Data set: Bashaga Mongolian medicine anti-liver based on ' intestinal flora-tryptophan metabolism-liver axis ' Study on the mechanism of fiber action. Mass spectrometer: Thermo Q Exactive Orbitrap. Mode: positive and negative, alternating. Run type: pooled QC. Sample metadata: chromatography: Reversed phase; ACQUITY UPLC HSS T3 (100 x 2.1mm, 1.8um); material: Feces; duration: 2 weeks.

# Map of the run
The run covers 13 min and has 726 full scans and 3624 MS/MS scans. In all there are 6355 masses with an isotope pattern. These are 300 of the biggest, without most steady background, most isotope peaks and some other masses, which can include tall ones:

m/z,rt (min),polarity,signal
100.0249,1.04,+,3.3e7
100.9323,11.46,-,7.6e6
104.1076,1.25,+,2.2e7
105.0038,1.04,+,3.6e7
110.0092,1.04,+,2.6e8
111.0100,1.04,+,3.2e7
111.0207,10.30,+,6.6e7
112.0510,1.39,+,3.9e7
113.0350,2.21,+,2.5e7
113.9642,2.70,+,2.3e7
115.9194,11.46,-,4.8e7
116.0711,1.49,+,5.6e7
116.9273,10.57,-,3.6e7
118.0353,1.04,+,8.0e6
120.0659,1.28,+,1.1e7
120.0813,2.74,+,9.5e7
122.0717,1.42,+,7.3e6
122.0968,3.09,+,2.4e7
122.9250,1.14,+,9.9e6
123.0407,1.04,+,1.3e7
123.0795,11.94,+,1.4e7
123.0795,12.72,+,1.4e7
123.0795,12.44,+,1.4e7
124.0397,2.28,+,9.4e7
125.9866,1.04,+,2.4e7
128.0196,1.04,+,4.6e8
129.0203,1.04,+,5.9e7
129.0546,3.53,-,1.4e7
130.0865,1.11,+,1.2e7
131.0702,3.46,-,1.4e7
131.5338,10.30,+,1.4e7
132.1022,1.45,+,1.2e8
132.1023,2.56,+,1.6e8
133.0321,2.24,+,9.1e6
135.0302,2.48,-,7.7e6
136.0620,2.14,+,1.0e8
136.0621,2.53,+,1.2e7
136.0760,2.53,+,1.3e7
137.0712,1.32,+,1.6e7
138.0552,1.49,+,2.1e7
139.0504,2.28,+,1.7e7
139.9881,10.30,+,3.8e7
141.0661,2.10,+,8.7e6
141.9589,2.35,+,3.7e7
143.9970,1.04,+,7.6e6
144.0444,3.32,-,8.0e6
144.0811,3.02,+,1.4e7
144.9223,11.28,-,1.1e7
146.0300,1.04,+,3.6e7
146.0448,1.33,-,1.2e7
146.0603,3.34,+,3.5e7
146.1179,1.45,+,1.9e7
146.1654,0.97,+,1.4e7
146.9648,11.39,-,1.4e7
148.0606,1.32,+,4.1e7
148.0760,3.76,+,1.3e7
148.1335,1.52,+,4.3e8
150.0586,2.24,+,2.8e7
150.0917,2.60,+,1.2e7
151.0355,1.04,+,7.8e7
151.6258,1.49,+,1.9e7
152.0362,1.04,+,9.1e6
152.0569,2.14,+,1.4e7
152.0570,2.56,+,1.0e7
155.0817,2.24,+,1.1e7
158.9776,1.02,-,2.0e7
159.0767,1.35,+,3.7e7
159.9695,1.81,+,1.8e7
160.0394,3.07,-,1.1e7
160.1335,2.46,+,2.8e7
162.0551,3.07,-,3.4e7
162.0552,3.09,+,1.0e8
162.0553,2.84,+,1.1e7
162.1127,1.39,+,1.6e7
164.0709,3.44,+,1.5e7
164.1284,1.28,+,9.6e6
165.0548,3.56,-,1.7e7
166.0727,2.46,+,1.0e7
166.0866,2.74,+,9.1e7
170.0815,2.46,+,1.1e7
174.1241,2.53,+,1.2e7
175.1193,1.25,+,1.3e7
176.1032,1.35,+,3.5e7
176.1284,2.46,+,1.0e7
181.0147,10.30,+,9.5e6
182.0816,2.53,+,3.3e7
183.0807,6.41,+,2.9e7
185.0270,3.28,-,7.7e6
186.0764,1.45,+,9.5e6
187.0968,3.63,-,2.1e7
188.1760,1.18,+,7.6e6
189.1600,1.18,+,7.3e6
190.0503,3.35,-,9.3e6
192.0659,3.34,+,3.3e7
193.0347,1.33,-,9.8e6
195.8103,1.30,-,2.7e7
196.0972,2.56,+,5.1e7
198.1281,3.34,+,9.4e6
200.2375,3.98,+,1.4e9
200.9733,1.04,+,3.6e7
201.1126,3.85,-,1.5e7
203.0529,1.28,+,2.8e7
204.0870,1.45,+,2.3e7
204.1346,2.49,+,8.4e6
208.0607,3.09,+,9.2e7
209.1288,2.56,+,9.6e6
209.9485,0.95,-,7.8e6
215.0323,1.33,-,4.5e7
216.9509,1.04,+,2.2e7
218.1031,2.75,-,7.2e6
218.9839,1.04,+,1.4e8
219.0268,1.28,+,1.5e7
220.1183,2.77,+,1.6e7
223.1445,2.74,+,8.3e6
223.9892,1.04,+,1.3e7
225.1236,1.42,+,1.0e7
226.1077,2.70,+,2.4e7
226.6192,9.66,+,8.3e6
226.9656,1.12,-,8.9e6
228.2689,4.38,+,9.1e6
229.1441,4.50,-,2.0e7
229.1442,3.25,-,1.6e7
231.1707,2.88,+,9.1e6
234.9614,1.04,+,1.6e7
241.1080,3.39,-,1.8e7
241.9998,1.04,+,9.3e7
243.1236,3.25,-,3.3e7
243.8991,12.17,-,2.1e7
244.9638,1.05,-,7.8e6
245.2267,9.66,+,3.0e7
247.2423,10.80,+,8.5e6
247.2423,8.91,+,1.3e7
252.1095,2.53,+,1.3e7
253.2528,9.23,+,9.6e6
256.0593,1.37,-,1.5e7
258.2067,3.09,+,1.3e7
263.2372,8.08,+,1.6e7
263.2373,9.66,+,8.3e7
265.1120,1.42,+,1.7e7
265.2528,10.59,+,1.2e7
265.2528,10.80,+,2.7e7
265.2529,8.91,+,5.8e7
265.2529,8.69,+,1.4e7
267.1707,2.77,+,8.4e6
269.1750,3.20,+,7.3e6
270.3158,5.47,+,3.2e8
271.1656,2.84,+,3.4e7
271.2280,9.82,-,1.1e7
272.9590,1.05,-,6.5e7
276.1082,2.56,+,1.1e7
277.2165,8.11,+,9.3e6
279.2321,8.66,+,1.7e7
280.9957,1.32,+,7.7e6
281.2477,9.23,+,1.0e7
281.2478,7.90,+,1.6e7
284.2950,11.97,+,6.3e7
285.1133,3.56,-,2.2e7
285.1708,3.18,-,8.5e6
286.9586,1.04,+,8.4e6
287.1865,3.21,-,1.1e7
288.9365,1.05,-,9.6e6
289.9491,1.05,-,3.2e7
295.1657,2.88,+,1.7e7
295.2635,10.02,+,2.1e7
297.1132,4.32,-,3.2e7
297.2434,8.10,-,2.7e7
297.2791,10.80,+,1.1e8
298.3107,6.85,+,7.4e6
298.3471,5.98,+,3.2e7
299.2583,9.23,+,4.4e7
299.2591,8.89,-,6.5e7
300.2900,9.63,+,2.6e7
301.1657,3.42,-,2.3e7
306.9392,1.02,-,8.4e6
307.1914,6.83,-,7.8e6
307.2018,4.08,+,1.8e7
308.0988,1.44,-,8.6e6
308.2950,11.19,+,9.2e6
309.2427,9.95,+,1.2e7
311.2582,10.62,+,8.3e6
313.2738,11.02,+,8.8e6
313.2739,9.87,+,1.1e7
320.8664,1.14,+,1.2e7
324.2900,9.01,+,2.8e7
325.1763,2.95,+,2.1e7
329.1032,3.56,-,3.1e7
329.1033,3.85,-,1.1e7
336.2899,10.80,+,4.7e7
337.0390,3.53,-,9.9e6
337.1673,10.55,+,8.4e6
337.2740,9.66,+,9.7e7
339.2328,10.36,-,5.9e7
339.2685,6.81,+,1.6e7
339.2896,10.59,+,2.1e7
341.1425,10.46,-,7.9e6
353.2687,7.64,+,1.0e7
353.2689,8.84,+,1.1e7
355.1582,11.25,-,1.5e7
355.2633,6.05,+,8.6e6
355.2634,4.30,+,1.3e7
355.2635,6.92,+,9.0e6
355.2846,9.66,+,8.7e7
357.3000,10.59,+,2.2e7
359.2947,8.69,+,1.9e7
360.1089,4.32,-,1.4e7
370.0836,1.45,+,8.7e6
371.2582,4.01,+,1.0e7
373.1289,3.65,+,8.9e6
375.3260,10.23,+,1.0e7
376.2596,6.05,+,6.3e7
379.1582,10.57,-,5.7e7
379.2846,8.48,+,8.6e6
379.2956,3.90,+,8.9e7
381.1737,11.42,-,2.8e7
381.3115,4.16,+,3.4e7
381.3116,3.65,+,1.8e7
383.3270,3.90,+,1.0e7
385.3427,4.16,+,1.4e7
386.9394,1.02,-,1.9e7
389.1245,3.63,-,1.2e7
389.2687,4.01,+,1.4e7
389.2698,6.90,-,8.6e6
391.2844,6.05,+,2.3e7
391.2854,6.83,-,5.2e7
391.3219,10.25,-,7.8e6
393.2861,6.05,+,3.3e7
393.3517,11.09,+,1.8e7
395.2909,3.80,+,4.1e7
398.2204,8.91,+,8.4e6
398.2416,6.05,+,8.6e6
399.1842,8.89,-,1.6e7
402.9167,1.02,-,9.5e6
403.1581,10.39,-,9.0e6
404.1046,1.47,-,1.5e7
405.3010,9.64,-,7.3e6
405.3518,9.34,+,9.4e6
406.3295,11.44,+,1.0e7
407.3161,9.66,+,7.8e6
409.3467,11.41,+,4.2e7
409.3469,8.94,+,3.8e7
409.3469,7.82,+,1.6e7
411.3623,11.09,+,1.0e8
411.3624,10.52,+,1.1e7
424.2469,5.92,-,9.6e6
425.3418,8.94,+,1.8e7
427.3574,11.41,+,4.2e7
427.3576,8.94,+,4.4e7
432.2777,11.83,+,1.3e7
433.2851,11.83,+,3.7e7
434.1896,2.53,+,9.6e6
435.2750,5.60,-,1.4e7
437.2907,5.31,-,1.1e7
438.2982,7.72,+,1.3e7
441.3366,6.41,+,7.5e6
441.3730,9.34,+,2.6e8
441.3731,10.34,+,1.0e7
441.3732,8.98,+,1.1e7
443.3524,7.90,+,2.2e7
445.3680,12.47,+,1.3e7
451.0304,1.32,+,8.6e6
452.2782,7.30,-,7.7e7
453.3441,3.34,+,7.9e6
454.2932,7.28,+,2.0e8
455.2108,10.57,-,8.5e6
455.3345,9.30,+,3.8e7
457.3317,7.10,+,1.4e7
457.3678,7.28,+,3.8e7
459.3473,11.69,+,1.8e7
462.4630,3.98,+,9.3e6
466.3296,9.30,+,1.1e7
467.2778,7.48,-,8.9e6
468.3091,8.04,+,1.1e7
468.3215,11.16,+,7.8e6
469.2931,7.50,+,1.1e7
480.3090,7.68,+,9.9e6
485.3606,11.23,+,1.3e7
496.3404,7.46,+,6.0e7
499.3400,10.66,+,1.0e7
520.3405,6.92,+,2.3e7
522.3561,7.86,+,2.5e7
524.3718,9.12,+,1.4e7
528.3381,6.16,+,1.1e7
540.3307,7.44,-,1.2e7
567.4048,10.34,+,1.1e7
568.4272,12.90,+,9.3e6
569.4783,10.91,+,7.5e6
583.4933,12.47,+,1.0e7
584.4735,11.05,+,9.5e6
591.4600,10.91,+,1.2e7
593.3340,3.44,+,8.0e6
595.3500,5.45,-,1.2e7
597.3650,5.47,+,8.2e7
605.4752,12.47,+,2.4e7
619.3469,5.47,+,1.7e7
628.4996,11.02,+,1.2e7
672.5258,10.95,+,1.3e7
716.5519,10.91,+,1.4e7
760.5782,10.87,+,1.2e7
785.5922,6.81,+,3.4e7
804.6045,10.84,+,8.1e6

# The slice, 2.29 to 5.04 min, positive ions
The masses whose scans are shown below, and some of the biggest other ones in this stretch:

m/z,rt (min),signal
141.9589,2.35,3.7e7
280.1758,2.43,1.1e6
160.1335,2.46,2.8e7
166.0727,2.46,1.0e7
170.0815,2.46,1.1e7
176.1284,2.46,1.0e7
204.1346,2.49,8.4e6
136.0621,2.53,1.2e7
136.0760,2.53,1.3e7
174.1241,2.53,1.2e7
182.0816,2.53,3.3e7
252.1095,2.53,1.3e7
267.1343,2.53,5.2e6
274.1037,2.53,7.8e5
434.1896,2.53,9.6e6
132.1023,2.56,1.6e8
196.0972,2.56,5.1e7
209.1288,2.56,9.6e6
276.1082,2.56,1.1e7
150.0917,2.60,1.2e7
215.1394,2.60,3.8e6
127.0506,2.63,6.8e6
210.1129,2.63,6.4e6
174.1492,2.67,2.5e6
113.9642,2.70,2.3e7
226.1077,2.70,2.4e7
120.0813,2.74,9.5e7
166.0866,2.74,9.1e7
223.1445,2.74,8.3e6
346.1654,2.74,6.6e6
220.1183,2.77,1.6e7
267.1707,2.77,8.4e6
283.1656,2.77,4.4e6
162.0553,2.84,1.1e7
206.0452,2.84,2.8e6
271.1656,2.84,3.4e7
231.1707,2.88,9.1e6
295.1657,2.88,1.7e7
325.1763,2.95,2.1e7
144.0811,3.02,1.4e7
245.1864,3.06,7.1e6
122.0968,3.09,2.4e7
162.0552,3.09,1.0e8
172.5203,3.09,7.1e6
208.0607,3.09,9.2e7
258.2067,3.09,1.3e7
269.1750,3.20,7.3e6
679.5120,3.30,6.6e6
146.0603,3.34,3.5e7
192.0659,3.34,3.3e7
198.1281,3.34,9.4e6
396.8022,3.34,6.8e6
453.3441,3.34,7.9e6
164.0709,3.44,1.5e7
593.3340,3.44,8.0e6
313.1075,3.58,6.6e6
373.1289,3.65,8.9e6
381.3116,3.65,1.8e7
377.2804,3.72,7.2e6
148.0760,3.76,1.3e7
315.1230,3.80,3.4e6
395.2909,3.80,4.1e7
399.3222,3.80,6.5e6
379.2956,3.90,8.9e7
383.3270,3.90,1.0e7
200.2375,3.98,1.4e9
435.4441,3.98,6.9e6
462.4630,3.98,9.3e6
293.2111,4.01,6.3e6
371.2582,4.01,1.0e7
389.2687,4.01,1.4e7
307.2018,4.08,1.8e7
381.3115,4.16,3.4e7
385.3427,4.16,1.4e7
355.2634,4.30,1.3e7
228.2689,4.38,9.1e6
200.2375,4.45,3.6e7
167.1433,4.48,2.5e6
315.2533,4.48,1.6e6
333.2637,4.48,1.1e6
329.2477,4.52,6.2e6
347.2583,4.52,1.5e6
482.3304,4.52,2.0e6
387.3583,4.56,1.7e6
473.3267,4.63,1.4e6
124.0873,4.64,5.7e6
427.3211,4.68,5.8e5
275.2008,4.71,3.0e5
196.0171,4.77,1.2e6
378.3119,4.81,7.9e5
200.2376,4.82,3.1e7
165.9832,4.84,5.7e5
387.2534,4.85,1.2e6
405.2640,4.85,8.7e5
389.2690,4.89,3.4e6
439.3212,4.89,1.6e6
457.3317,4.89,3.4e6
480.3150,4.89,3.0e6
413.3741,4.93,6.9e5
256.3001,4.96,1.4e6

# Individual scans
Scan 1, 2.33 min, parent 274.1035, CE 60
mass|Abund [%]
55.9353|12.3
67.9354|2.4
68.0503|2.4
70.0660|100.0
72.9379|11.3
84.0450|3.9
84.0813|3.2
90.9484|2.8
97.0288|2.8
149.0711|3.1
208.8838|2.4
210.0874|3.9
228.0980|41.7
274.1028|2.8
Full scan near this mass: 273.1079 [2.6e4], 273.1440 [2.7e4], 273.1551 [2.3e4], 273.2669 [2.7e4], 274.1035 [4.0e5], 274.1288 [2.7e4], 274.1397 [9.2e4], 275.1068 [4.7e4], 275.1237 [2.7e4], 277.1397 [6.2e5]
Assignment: Precursor loses CH2O2 to 228.0980. Fragments with one fitting formula: 70.0660 C4H8N+. Often a marker: 70.0660 (proline immonium); isomers are possible.

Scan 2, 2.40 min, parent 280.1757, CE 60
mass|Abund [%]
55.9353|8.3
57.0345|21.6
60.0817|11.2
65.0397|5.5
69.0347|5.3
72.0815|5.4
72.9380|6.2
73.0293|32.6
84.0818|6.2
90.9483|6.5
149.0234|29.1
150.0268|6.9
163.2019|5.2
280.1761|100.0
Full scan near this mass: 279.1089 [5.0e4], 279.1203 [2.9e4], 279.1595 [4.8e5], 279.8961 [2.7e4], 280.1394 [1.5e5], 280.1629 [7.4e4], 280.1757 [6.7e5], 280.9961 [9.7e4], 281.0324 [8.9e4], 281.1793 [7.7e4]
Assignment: The ion is C12H26NO6+. Confidence 0.91.
Assigned peaks:
280.1761 precursor
84.0818 C5H10N+ (loss of C7H16O6)
73.0293 C3H5O2+
72.0815 C4H10N+
69.0347 C4H5O+
65.0397 C5H5+
60.0817 C3H10N+
57.0345 C3H5O+

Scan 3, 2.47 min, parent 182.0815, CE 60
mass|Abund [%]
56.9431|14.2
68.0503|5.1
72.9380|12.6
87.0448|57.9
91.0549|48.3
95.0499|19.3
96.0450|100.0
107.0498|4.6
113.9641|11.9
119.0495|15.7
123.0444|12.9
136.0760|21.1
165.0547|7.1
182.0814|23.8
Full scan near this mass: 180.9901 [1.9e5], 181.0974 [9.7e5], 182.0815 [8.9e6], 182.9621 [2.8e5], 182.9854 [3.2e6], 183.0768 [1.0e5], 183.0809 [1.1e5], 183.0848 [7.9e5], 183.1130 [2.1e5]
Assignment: C9H12NO3+; most likely C9H11NO3 as [M+H]+. No structure assigned. Confidence 0.93. Likely class: Carboxylic acids and derivatives.
Chance of each structure for C9H11NO3 [M+H]+:
0.18 Tyrosine, NC(Cc1ccc(O)cc1)C(=O)O
0.05 o-Tyrosine, NC(Cc1ccccc1O)C(=O)O
0.77 none of these
Assigned peaks:
182.0814 precursor
165.0547 C9H9O3+ (loss of NH3)
136.0760 C8H10NO+ (loss of CH2O2)
123.0444 C7H7O2+ (loss of C2H5NO)
119.0495 C8H7O+ (loss of CH5NO2)
107.0498 C7H7O+ (loss of C2H5NO2)
96.0450 C5H6NO+ (loss of C4H6O2)
95.0499 C6H7O+ (loss of C3H5NO2)
91.0549 C7H7+ (loss of C2H5NO3)
87.0448 C4H7O2+ (loss of C5H5NO)
68.0503 C4H6N+ (loss of C5H6O3)

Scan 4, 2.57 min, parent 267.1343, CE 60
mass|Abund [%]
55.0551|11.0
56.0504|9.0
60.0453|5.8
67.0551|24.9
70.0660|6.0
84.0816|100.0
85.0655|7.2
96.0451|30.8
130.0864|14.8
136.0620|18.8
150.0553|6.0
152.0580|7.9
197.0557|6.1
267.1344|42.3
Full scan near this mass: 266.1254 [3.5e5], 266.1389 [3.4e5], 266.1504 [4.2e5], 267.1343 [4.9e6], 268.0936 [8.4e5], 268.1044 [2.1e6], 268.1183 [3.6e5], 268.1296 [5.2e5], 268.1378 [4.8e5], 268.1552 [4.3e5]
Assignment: The ion is C13H19N2O4+. Confidence 0.96. Likely class: Carboxylic acids and derivatives.
Chance of each structure for C13H18N2O4 [M+H]+:
0.12 CC(=O)NC(CCCCn1ccc(=O)cc1)C(=O)O (in silico)
0.03 CC(=O)NC(CCCC[n+]1cccc(O)c1)C(=O)[O-] (in silico)
0.85 none of these
Assigned peaks:
267.1344 precursor
150.0553 C8H8NO2+ (loss of C5H11NO2)
136.0620 C4H10NO4+ (loss of C9H9N)
130.0864 C6H12NO2+ (loss of C7H7NO2)
96.0451 C5H6NO+ (loss of C8H13NO3)
85.0655 C5H9O+ (loss of C8H10N2O3)
84.0816 C5H10N+ (loss of C8H9NO4)
70.0660 C4H8N+ (loss of C9H11NO4)
67.0551 C5H7+
60.0453 C2H6NO+
56.0504 C3H6N+
55.0551 C4H7+

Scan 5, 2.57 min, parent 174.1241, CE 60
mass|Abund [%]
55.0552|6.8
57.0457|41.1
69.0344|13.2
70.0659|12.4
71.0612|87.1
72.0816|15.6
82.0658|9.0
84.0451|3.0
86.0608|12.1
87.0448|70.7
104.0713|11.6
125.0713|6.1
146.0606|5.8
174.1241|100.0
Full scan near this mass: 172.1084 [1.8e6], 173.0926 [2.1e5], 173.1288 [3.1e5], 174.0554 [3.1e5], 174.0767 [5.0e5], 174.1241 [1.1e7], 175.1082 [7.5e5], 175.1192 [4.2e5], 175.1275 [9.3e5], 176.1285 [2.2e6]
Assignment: C7H16N3O2+; most likely C7H15N3O2 as [M+H]+. No structure assigned. Confidence 0.95. Likely class: Carboxylic acids and derivatives.
Chance of each structure for C7H15N3O2 [M+H]+:
0.21 CN=C(NC)NCCCC(=O)O (in silico)
0.79 none of these
Assigned peaks:
174.1241 precursor
125.0713 C6H9N2O+
104.0713 C4H10NO2+ (loss of C3H6N2)
87.0448 C4H7O2+ (loss of C3H9N3)
86.0608 C4H8NO+ (loss of C3H8N2O)
82.0658 C5H8N+ (loss of C2H8N2O2)
72.0816 C4H10N+ (loss of C3H6N2O2)
71.0612 C3H7N2+ (loss of C4H9NO2)
70.0659 C4H8N+ (loss of C3H8N2O2)
69.0344 C4H5O+ (loss of C3H11N3O)
57.0457 C2H5N2+ (loss of C5H11NO2)
55.0552 C4H7+ (loss of C3H9N3O2)

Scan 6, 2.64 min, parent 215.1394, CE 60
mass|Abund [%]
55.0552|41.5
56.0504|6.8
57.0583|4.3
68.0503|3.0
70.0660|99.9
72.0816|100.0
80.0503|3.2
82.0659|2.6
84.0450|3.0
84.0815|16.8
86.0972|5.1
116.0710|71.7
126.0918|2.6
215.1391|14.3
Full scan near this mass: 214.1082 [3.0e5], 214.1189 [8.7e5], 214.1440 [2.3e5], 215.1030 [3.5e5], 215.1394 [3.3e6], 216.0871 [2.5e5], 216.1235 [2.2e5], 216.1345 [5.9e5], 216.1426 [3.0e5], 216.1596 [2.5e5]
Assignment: C10H18N2O3, [M+H]+: Valylproline or an isomer (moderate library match). C1CC(C(=O)O)N(C(=O)C(N)C(C)C)C1. Compound class: Organic acids and derivatives / Carboxylic acids and derivatives.
Assigned peaks:
215.1391 precursor
116.0710 C5H10NO2+ (loss of C5H9NO)
86.0972 C5H12N+ (loss of C5H7NO3)
84.0815 C5H10N+ (loss of C5H9NO3)
84.0450 C4H6NO+ (loss of C6H13NO2)
72.0816 C4H10N+ (loss of C6H9NO3)
70.0660 C4H8N+ (loss of C6H11NO3)
55.0552 C4H7+ (loss of C6H12N2O3)

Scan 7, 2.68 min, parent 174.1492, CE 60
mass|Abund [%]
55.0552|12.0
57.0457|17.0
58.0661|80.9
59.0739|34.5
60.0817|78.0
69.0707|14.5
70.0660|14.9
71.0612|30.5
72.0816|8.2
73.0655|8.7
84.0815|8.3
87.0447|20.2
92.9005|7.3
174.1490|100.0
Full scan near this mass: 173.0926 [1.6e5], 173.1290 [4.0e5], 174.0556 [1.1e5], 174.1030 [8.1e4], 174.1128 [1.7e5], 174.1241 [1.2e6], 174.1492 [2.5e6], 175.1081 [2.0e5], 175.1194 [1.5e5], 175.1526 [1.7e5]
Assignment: The ion is C9H20NO2+. Confidence 1.00.
Chance of each structure for C9H19NO2 [M+H]+:
0.16 3-methyl-2-(trimethylammonio)pentanoate, CCC(C)C(C(=O)[O-])[N+](C)(C)C
0.11 [(1S)-1-carboxy-3-methylbutyl]-trimethylazanium, CC(C)CC(C(=O)[O-])[N+](C)(C)C
0.73 none of these
Assigned peaks:
174.1490 precursor
87.0447 C4H7O2+ (loss of C5H13N)
84.0815 C5H10N+ (loss of C4H10O2)
73.0655 C4H9O+ (loss of C5H11NO)
72.0816 C4H10N+ (loss of C5H10O2)
70.0660 C4H8N+ (loss of C5H12O2)
69.0707 C5H9+ (loss of C4H11NO2)
60.0817 C3H10N+ (loss of C6H10O2)
58.0661 C3H8N+ (loss of C6H12O2)
55.0552 C4H7+ (loss of C5H13NO2)

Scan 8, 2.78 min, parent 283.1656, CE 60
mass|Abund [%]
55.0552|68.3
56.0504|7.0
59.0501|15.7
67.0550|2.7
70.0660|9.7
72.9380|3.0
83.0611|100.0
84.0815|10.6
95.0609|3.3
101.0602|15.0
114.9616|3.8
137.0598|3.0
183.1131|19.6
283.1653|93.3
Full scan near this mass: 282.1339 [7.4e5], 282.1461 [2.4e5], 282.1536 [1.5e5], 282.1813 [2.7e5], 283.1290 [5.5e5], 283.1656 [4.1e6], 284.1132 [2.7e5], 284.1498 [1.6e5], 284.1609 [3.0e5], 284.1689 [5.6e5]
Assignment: The ion is C14H23N2O4+. Another ion of the same compound would help confirm this. Confidence 0.91.
Assigned peaks:
283.1653 precursor
183.1131 C9H15N2O2+ (loss of C5H8O2)
101.0602 C5H9O2+ (loss of C9H14N2O2)
84.0815 C5H10N+ (loss of C9H13NO4)
83.0611 C4H7N2+
70.0660 C4H8N+
59.0501 C3H7O+
56.0504 C3H6N+
55.0552 C4H7+

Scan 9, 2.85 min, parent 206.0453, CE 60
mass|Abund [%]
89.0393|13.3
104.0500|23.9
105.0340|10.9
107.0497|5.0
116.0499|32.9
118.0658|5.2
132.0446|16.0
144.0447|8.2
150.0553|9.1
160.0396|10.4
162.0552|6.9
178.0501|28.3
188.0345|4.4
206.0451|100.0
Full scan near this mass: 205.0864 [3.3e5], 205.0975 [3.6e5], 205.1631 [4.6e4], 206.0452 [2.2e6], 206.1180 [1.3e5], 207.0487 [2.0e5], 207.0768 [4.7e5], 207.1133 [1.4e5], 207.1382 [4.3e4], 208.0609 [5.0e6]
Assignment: C10H8NO4+; most likely C10H7NO4 as [M+H]+. No structure assigned. Confidence 0.97.
Assigned peaks:
206.0451 precursor
188.0345 C10H6NO3+ (loss of H2O)
178.0501 C9H8NO3+ (loss of CO)
162.0552 C9H8NO2+ (loss of CO2)
160.0396 C9H6NO2+ (loss of CH2O2)
150.0553 C8H8NO2+ (loss of C2O2)
144.0447 C9H6NO+ (loss of CH2O3)
132.0446 C8H6NO+ (loss of C2H2O3)
118.0658 C8H8N+ (loss of C2O4)
116.0499 C8H6N+ (loss of C2H2O4)
107.0497 C7H7O+ (loss of C3HNO3)
105.0340 C7H5O+ (loss of C3H3NO3)
104.0500 C7H6N+ (loss of C3H2O4)
89.0393 C7H5+ (loss of C3H3NO4)

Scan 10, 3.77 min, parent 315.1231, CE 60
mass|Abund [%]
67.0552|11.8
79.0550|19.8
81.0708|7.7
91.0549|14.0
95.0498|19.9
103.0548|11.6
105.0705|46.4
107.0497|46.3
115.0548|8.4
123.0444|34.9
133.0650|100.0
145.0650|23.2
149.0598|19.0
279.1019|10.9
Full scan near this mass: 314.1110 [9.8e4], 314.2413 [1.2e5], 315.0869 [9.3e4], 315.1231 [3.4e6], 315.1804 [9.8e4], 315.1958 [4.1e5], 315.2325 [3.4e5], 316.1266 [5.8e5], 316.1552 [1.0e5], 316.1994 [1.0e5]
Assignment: C18H19O5+; most likely C18H18O5 as [M+H]+. No structure assigned. Confidence 0.81.
Chance of each structure for C18H18O5 [M+H]+:
0.15 5-Hydroxyenterolactone, O=C1OCC(Cc2cccc(O)c2)C1Cc1cc(O)cc(O)c1
0.05 O=C1OCC(C(O)c2cccc(O)c2)C1Cc1cccc(O)c1
0.04 6-Hydroxyenterolactone, O=C1OCC(Cc2cccc(O)c2)C1Cc1cc(O)ccc1O
0.03 2-Hydroxyenterolactone, O=C1OCC(Cc2cccc(O)c2)C1Cc1cccc(O)c1O
0.73 none of these
Assigned peaks:
149.0598 C9H9O2+ (loss of C9H10O3)
145.0650 C10H9O+ (loss of C8H10O4)
133.0650 C9H9O+ (loss of C9H10O4)
123.0444 C7H7O2+ (loss of C11H12O3)
115.0548 C9H7+
107.0497 C7H7O+
105.0705 C8H9+
103.0548 C8H7+
95.0498 C6H7O+
91.0549 C7H7+
81.0708 C6H9+
79.0550 C6H7+
67.0552 C5H7+

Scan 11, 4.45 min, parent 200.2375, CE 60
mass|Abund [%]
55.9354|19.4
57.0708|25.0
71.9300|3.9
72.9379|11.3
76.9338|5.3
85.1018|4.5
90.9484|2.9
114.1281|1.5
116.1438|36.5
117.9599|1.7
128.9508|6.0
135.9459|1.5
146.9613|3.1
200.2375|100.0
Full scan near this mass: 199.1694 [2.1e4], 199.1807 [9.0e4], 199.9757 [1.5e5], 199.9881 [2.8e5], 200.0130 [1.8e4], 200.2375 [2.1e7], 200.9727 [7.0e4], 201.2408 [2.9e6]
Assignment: The ion is C13H30N+. Confidence 0.98. Likely class: Organonitrogen compounds. This scan alone may not settle the call.
Assigned peaks:
200.2375 precursor
116.1438 C7H18N+ (loss of C6H12)
114.1281 C7H16N+ (loss of C6H14)
85.1018 C6H13+ (loss of C7H17N)
57.0708 C4H9+ (loss of C9H21N)

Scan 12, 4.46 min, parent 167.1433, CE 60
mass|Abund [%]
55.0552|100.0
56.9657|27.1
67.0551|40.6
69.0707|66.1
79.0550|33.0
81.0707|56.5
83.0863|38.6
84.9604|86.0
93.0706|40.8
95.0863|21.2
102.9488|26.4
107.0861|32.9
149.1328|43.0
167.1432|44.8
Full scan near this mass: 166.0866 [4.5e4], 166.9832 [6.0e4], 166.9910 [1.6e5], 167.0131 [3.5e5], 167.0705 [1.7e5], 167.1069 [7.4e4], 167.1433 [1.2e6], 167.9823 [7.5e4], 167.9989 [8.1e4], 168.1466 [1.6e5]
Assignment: The ion is C11H19O+. Confidence 1.00.
Assigned peaks:
167.1432 precursor
149.1328 C11H17+ (loss of H2O)
107.0861 C8H11+ (loss of C3H8O)
95.0863 C7H11+ (loss of C4H8O)
93.0706 C7H9+ (loss of C4H10O)
83.0863 C6H11+ (loss of C5H8O)
81.0707 C6H9+ (loss of C5H10O)
79.0550 C6H7+ (loss of C5H12O)
69.0707 C5H9+ (loss of C6H10O)
67.0551 C5H7+ (loss of C6H12O)
55.0552 C4H7+ (loss of C7H12O)

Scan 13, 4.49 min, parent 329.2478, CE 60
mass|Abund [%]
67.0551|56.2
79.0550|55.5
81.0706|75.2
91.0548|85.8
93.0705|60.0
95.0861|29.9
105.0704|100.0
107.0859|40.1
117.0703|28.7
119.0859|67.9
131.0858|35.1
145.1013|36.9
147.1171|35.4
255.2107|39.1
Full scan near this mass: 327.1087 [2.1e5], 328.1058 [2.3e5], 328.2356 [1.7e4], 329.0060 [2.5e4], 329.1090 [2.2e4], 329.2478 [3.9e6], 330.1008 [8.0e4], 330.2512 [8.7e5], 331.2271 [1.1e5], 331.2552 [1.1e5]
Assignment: The ion is C22H33O2+. Confidence 1.00. Likely class: Fatty Acyls.
Assigned peaks:
147.1171 C11H15+ (loss of C11H18O2)
145.1013 C11H13+ (loss of C11H20O2)
131.0858 C10H11+ (loss of C12H22O2)
119.0859 C9H11+
117.0703 C9H9+
107.0859 C8H11+
105.0704 C8H9+
95.0861 C7H11+
93.0705 C7H9+
91.0548 C7H7+
81.0706 C6H9+
79.0550 C6H7+
67.0551 C5H7+

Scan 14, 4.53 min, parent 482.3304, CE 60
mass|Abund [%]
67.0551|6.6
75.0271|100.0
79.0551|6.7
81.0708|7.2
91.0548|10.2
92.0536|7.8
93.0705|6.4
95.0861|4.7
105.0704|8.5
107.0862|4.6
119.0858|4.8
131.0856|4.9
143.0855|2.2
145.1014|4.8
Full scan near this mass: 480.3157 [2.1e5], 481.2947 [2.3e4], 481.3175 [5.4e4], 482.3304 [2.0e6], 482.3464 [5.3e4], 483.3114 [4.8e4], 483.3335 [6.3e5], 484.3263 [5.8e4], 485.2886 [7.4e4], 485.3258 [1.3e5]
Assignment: The ion is C27H48NO4S+. Confidence 0.98. Likely class: Steroids and steroid derivatives.
Assigned peaks:
145.1014 C11H13+
131.0856 C10H11+
119.0858 C9H11+
107.0862 C8H11+
105.0704 C8H9+
95.0861 C7H11+
93.0705 C7H9+
92.0536 C3H10NS+
91.0548 C7H7+
81.0708 C6H9+
79.0551 C6H7+
75.0271 C3H7S+
67.0551 C5H7+

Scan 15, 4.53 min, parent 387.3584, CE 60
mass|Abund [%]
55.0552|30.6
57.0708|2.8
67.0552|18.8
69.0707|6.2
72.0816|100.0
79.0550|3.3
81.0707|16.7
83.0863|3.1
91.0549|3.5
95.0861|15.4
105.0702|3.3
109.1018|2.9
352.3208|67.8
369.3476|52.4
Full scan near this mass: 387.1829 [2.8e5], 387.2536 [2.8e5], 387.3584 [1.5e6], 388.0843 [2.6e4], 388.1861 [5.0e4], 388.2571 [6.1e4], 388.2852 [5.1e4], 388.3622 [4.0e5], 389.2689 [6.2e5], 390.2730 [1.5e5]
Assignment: C22H47N2O3+; most likely C22H46N2O3 as [M+H]+. No structure assigned. Confidence 0.94.
Chance of each structure for C22H46N2O3 [M+H]+:
0.11 CCCCCCCCC(O)C(O)CCCCCCCC(=O)NCCCCN (in silico)
0.89 none of these
Assigned peaks:
95.0861 C7H11+
81.0707 C6H9+
72.0816 C4H10N+
69.0707 C5H9+
67.0552 C5H7+
55.0552 C4H7+

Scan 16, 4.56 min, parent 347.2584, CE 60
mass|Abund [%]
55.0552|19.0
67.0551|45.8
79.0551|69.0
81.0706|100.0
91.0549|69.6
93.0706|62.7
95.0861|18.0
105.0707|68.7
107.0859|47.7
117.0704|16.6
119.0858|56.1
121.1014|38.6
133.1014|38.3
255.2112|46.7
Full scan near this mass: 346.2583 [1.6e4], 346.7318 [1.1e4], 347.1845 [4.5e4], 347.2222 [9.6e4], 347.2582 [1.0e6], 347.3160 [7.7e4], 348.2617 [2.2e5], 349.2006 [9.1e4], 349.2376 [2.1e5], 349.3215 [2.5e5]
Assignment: The ion is C22H35O3+. Confidence 1.00. Likely class: Steroids and steroid derivatives.
Assigned peaks:
255.2112 C19H27+ (loss of C3H8O3)
133.1014 C10H13+
121.1014 C9H13+
119.0858 C9H11+
117.0704 C9H9+
107.0859 C8H11+
105.0707 C8H9+
95.0861 C7H11+
93.0706 C7H9+
91.0549 C7H7+
81.0706 C6H9+
79.0551 C6H7+
67.0551 C5H7+
55.0552 C4H7+

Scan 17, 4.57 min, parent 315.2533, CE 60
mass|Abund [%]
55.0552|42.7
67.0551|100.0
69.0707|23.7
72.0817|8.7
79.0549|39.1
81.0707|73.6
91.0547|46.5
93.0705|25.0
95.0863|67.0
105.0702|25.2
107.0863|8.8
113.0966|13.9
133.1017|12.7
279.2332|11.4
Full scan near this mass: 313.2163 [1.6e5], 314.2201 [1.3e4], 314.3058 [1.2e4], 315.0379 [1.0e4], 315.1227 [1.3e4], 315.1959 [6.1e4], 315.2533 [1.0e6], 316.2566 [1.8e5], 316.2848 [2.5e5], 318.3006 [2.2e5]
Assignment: C18H35O4+; most likely C18H34O4 as [M+H]+. No structure assigned. Confidence 0.88. Likely class: Fatty Acyls.
Assigned peaks:
279.2332 C18H31O2+ (loss of 2 H2O)
133.1017 C10H13+
113.0966 C7H13O+
107.0863 C8H11+
105.0702 C8H9+
95.0863 C7H11+
93.0705 C7H9+
91.0547 C7H7+
81.0707 C6H9+
79.0549 C6H7+
69.0707 C5H9+
67.0551 C5H7+
55.0552 C4H7+

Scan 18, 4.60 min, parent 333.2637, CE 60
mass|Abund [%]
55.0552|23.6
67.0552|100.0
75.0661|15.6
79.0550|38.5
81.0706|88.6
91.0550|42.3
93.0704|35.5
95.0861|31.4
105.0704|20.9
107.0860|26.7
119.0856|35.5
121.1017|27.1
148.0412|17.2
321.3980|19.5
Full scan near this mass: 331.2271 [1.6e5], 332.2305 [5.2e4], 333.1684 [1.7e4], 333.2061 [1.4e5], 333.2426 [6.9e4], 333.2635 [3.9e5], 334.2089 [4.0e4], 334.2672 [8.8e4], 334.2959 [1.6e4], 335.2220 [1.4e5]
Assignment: Ion formula probably C18H37O5+. Confidence 0.76.
Chance of each structure for C18H36O5 [M+H]+:
0.10 Isophloionolic acid, O=C(O)CCCCCCCC(O)C(O)CCCCCCCCO
0.06 10,13,16-trihydroxyoctadecanoic acid, CCC(O)CCC(O)CCC(O)CCCCCCCCC(=O)O
0.04 5,8,12-trihydroxyoctadecanoic acid, CCCCCCC(O)CCCC(O)CCC(O)CCCC(=O)O
0.04 9,10,12-trihydroxyoctadecanoic acid, CCCCCCC(O)CC(O)C(O)CCCCCCCC(=O)O
0.76 none of these
Assigned peaks:
121.1017 C9H13+
119.0856 C9H11+
107.0860 C8H11+
105.0704 C8H9+
95.0861 C7H11+
93.0704 C7H9+
91.0550 C7H7+
81.0706 C6H9+
79.0550 C6H7+
67.0552 C5H7+
55.0552 C4H7+

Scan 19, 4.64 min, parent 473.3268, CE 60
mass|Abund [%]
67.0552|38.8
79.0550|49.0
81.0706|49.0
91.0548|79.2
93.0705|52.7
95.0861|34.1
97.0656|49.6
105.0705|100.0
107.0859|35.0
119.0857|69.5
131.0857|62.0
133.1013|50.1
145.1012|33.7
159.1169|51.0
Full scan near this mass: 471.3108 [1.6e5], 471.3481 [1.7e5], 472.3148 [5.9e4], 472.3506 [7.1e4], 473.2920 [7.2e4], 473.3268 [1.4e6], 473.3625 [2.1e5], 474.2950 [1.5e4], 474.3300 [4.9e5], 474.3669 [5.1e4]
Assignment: The ion is C29H45O5+. Confidence 0.99.
Assigned peaks:
159.1169 C12H15+
145.1012 C11H13+
133.1013 C10H13+
131.0857 C10H11+
119.0857 C9H11+
107.0859 C8H11+
105.0705 C8H9+
97.0656 C6H9O+
95.0861 C7H11+
93.0705 C7H9+
91.0548 C7H7+
81.0706 C6H9+
79.0550 C6H7+
67.0552 C5H7+

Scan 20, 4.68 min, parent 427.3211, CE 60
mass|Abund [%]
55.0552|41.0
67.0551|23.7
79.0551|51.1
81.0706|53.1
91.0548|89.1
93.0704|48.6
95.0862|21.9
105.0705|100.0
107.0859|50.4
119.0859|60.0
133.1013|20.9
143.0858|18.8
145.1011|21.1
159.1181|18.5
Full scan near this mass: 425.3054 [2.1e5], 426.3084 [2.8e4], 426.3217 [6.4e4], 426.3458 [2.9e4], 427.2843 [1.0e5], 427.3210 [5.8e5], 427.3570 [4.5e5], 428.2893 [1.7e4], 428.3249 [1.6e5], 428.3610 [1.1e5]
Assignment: The ion is C28H43O3+. Confidence 0.99.
Assigned peaks:
159.1181 C12H15+
145.1011 C11H13+
143.0858 C11H11+
133.1013 C10H13+
119.0859 C9H11+
107.0859 C8H11+
105.0705 C8H9+
95.0862 C7H11+
93.0704 C7H9+
91.0548 C7H7+
81.0706 C6H9+
79.0551 C6H7+
67.0551 C5H7+
55.0552 C4H7+

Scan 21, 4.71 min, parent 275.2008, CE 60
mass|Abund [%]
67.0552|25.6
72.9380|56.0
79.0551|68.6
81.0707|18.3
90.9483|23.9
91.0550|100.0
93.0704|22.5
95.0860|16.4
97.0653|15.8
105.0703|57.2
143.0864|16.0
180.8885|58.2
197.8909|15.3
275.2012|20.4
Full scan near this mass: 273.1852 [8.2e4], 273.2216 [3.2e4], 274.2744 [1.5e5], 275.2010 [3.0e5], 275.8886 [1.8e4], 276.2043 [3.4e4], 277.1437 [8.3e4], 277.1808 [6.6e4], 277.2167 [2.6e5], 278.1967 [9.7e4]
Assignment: The ion is C18H27O2+. Confidence 1.00.
Assigned peaks:
275.2012 precursor
143.0864 C11H11+ (loss of C7H16O2)
105.0703 C8H9+ (loss of C10H18O2)
97.0653 C6H9O+ (loss of C12H18O)
95.0860 C7H11+ (loss of C11H16O2)
93.0704 C7H9+ (loss of C11H18O2)
91.0550 C7H7+ (loss of C11H20O2)
81.0707 C6H9+ (loss of C12H18O2)
79.0551 C6H7+ (loss of C12H20O2)
67.0552 C5H7+

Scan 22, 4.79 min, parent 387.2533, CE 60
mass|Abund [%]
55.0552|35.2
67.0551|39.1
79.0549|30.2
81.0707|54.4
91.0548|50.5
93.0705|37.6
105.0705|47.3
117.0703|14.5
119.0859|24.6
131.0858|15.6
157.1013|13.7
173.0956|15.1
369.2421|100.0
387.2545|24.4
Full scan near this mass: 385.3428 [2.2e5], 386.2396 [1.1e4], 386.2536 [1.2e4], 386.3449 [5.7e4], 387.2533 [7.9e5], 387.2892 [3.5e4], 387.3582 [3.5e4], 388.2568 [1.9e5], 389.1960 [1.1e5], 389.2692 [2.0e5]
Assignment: The ion is C24H35O4+. Confidence 1.00. Likely class: Steroids and steroid derivatives.
Assigned peaks:
387.2545 precursor
157.1013 C12H13+
131.0858 C10H11+
119.0859 C9H11+
117.0703 C9H9+
105.0705 C8H9+
93.0705 C7H9+
91.0548 C7H7+
81.0707 C6H9+
79.0549 C6H7+
67.0551 C5H7+
55.0552 C4H7+

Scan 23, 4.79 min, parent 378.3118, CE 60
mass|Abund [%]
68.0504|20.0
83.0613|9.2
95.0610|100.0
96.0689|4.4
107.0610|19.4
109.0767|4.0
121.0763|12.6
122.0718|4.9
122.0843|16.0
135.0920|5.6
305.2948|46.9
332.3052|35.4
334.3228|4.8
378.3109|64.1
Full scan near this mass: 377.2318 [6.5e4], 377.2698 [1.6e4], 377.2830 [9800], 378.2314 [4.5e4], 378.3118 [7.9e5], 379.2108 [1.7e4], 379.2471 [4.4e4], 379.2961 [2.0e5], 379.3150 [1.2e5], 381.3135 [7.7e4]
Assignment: Fragments with one fitting formula: 135.0920 C8H11N2+, 121.0763 C7H9N2+, 107.0610 C6H7N2+, 95.0610 C5H7N2+, 83.0613 C4H7N2+.

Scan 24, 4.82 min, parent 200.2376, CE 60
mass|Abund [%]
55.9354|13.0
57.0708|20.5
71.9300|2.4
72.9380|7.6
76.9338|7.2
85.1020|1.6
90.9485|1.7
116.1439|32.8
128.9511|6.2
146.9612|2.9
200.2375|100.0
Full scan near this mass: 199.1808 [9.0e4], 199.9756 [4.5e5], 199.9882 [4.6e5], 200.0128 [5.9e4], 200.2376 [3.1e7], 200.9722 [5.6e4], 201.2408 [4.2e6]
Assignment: The ion is C13H30N+. Confidence 1.00. Likely class: Organonitrogen compounds.
Assigned peaks:
200.2375 precursor
116.1439 C7H18N+ (loss of C6H12)
85.1020 C6H13+ (loss of C7H17N)
57.0708 C4H9+ (loss of C9H21N)

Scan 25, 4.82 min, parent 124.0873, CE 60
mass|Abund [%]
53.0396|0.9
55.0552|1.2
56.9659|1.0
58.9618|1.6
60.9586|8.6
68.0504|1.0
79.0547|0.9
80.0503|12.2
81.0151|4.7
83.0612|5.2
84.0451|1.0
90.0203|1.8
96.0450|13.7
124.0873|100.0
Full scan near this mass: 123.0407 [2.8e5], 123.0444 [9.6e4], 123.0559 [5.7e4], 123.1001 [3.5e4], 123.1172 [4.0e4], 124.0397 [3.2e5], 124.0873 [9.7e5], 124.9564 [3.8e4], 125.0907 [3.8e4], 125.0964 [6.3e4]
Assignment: Ion formula probably C6H10N3+. The call may need more than this one scan.

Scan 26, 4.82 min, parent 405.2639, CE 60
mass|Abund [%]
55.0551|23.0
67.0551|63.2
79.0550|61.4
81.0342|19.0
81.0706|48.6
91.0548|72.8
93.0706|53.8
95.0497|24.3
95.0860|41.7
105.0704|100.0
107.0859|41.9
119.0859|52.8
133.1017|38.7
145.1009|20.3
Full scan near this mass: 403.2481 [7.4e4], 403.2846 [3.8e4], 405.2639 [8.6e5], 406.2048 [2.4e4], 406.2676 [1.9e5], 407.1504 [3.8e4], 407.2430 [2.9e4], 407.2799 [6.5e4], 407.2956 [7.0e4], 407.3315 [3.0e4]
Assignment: C24H37O5+; most likely C24H36O5 as [M+H]+. No structure assigned. Confidence 0.82.
Assigned peaks:
133.1017 C10H13+
119.0859 C9H11+
107.0859 C8H11+
105.0704 C8H9+
95.0860 C7H11+
95.0497 C6H7O+
93.0706 C7H9+
91.0548 C7H7+
81.0706 C6H9+
81.0342 C5H5O+
79.0550 C6H7+
67.0551 C5H7+
55.0551 C4H7+

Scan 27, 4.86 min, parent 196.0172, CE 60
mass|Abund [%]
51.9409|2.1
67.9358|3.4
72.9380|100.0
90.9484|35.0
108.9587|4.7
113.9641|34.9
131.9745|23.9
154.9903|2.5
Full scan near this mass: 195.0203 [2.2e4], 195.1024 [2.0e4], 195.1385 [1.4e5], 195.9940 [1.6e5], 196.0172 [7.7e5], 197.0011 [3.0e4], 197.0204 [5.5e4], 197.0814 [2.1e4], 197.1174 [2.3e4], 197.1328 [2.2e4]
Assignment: Reads as inorganic or metal-containing ion. Confidence 0.80.

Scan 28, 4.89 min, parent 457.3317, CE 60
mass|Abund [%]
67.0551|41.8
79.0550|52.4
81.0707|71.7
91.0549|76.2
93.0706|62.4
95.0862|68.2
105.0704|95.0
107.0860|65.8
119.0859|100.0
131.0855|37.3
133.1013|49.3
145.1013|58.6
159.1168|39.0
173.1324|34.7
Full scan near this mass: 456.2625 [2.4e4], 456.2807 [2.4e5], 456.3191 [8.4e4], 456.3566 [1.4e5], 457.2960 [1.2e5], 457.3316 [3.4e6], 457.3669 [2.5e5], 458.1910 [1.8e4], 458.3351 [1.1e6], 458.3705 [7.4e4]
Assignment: C29H45O4+; most likely C29H44O4 as [M+H]+. No structure assigned. Confidence 0.88.
Chance of each structure for C29H44O4 [M+H]+:
0.09 30-Norhederagenin, C=C1CCC2(C(=O)O)CCC3(C)C(=CCC4C5(C)CCC(O)C(C)(CO)C5CCC43C)C2C1
0.04 CC1=C2C3=CCC4C5(C)CC(O)C(O)C(C)C5CCC4(C)C3(C)CCC2(C(=O)O)CCC1C
0.87 none of these
Assigned peaks:
159.1168 C12H15+
145.1013 C11H13+
133.1013 C10H13+
131.0855 C10H11+
119.0859 C9H11+
107.0860 C8H11+
105.0704 C8H9+
95.0862 C7H11+
93.0706 C7H9+
91.0549 C7H7+
81.0707 C6H9+
79.0550 C6H7+
67.0551 C5H7+

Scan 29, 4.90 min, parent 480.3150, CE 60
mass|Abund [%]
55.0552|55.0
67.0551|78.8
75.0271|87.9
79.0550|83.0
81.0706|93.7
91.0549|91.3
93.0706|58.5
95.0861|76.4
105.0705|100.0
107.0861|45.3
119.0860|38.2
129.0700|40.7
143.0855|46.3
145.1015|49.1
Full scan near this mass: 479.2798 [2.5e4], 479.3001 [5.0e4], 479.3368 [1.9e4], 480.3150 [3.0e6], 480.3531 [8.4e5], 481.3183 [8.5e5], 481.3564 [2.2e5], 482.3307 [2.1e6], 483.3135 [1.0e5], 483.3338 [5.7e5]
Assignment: C27H46NO4S+; most likely C27H45NO4S as [M+H]+. No structure assigned. Confidence 0.80.
Chance of each structure for C27H45NO4S [M+H]+:
0.16 CSCCNC(=O)CCC(C)C1CCC2C3C(O)CC4CC(O)CCC4(C)C3CC(=O)C12C (in silico)
0.04 CSCCNC(=O)CCC(C)C1CCC2C3C(=O)C(O)C4CC(O)CCC4(C)C3CCC12C (in silico)
0.80 none of these
Assigned peaks:
145.1015 C11H13+
143.0855 C11H11+
129.0700 C10H9+
119.0860 C9H11+
107.0861 C8H11+
105.0705 C8H9+
95.0861 C7H11+
93.0706 C7H9+
91.0549 C7H7+
81.0706 C6H9+
79.0550 C6H7+
75.0271 C3H7S+
67.0551 C5H7+
55.0552 C4H7+

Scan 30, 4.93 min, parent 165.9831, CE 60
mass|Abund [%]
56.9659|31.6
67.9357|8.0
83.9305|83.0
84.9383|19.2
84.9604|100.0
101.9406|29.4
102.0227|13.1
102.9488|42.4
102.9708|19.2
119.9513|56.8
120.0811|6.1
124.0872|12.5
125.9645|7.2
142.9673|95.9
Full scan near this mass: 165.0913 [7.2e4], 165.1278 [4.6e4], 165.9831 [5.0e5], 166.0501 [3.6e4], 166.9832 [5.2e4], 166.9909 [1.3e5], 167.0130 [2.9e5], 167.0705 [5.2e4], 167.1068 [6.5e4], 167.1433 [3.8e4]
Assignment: Reads as inorganic or metal-containing ion. Confidence 0.80.

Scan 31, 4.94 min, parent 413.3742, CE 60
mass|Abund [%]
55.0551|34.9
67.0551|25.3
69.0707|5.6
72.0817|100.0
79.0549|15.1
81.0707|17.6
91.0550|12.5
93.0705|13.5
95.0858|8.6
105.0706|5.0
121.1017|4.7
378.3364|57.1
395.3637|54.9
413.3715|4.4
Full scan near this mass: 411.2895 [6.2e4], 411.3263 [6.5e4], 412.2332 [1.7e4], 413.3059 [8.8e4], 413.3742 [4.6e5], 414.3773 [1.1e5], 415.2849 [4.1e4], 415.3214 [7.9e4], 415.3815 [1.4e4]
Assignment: C24H49N2O3+; most likely C24H48N2O3 as [M+H]+. No structure assigned. Confidence 0.84.
Assigned peaks:
413.3715 precursor
121.1017 C9H13+
105.0706 C8H9+
95.0858 C7H11+
93.0705 C7H9+
91.0550 C7H7+
81.0707 C6H9+
79.0549 C6H7+
72.0817 C4H10N+
69.0707 C5H9+
67.0551 C5H7+
55.0551 C4H7+

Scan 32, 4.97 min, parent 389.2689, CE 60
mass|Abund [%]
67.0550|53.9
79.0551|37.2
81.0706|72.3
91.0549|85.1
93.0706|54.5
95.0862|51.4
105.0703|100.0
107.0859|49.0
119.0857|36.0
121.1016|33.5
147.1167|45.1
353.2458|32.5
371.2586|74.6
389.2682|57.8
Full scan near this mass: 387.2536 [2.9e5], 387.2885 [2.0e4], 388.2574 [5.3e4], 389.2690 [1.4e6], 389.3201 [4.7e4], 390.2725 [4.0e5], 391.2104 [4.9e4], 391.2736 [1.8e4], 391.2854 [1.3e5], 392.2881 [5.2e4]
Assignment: Fragments with one fitting formula: 121.1016 C9H13+, 119.0857 C9H11+, 107.0859 C8H11+, 105.0703 C8H9+, 95.0862 C7H11+, 93.0706 C7H9+, 91.0549 C7H7+, 81.0706 C6H9+, 79.0551 C6H7+, 67.0550 C5H7+. Often a marker: 91.0549 (benzyl or tropylium); isomers are possible.

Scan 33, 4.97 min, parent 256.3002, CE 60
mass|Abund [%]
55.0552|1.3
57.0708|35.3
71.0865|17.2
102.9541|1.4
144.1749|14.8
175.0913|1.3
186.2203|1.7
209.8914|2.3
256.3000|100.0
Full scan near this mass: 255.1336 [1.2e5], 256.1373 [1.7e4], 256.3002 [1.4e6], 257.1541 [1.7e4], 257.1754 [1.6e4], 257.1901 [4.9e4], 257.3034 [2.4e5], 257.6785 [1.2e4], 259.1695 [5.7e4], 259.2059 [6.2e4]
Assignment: The ion is C17H38N+. Confidence 1.00. Likely class: Organonitrogen compounds.
Assigned peaks:
256.3000 precursor
144.1749 C9H22N+ (loss of C8H16)
71.0865 C5H11+ (loss of C12H27N)
57.0708 C4H9+ (loss of C13H29N)

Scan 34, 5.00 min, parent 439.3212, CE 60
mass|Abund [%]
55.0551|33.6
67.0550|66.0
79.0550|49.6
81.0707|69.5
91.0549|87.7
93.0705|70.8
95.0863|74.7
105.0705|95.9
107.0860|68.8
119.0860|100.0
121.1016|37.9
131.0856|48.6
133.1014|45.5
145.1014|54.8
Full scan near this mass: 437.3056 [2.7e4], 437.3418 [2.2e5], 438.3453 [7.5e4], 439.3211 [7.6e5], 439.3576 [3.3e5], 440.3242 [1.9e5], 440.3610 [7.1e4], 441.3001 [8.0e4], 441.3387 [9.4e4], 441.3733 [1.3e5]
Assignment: The ion is C29H43O3+. Confidence 1.00.
Assigned peaks:
145.1014 C11H13+
133.1014 C10H13+
131.0856 C10H11+
121.1016 C9H13+
119.0860 C9H11+
107.0860 C8H11+
105.0705 C8H9+
95.0863 C7H11+
93.0705 C7H9+
91.0549 C7H7+
81.0707 C6H9+
79.0550 C6H7+
67.0550 C5H7+
55.0551 C4H7+

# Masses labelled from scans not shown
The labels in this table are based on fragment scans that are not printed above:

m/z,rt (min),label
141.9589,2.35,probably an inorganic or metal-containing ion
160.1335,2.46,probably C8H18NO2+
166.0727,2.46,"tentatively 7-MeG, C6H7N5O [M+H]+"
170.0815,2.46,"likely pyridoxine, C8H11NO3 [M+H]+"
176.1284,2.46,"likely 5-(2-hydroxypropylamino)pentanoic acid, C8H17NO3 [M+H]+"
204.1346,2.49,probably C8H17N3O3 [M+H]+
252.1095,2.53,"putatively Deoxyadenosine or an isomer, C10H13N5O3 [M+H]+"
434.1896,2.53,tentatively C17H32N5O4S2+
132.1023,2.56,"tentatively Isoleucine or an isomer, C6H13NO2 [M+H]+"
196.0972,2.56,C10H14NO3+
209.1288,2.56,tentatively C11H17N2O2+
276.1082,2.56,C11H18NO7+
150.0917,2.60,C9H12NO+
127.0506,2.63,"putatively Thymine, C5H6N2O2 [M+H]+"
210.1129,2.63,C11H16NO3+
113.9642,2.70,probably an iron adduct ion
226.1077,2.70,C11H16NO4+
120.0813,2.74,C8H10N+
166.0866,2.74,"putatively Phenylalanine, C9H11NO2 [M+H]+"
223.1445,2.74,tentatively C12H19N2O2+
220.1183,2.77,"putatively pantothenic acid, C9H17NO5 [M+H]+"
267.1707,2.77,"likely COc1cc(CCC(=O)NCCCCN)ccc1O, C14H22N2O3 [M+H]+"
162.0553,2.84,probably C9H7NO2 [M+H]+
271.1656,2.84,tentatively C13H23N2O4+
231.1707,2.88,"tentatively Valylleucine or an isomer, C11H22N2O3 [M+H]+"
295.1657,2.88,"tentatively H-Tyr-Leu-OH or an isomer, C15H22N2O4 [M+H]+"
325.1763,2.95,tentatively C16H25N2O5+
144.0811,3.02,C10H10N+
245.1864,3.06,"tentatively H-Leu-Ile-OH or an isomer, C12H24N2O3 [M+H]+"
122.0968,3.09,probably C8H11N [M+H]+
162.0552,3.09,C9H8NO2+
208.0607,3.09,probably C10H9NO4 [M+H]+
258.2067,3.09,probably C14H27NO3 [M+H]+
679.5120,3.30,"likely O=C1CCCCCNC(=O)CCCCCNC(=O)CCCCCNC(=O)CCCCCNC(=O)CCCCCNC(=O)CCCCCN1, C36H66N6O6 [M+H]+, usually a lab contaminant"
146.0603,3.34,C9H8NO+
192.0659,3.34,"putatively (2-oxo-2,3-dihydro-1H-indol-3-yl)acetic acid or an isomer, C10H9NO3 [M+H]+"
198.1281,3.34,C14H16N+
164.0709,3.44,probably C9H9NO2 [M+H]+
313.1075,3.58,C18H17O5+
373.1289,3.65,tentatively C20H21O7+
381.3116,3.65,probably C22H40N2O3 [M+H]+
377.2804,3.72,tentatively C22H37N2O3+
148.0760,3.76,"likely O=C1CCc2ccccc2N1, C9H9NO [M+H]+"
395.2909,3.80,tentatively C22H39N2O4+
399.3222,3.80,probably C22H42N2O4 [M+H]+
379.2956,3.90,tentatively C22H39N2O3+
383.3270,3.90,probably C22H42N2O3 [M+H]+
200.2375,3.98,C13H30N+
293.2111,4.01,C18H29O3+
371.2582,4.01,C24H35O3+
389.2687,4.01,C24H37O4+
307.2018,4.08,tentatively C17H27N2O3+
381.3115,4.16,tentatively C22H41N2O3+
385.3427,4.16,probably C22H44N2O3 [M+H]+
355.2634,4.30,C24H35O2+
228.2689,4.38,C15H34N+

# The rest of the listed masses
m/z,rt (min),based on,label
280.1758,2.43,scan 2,C12H26NO6+
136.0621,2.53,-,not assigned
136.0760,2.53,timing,probably an in-source fragment of the molecule that gives 182.0816 (C9H11NO3)
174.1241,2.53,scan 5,probably C7H15N3O2 [M+H]+
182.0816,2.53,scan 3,probably C9H11NO3 [M+H]+
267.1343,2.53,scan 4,C13H19N2O4+
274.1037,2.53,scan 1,not assigned
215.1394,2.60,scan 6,"tentatively Valylproline or an isomer, C10H18N2O3 [M+H]+"
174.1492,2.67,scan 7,C9H20NO2+
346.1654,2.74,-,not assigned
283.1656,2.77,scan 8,probably C14H23N2O4+
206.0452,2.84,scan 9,probably C10H7NO4 [M+H]+
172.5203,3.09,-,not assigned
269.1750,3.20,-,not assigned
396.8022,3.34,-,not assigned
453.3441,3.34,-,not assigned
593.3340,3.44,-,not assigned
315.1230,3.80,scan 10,probably C18H18O5 [M+H]+
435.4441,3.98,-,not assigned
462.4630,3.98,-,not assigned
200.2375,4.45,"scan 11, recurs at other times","probably C13H30N+ (perhaps background, or a peak's tail)"
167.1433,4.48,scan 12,C11H19O+
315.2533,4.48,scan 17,probably C18H34O4 [M+H]+
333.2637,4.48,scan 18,tentatively C18H37O5+
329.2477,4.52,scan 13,C22H33O2+
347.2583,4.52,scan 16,C22H35O3+
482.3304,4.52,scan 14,C27H48NO4S+
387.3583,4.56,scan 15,probably C22H46N2O3 [M+H]+
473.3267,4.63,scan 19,C29H45O5+
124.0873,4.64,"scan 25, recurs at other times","tentatively C6H10N3+ (perhaps background, or a peak's tail)"
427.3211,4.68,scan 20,C28H43O3+
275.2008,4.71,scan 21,C18H27O2+
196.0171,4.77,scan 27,probably an inorganic or metal-containing ion
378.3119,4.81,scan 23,not assigned
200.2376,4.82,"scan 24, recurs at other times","C13H30N+ (perhaps background, or a peak's tail)"
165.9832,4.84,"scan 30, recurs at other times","probably an inorganic or metal-containing ion (perhaps background, or a peak's tail)"
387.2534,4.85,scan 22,C24H35O4+
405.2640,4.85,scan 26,probably C24H36O5 [M+H]+
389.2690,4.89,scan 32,not assigned
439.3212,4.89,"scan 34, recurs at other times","C29H43O3+ (perhaps background, or a peak's tail)"
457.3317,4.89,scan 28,probably C29H44O4 [M+H]+
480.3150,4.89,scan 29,probably C27H45NO4S [M+H]+
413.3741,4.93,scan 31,probably C24H48N2O3 [M+H]+
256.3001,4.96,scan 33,C17H38N+

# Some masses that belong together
- At 2.53 min, 2 masses probably come from one molecule, C9H11NO3: 182.0816 [M+H]+ and 136.0760 fragment.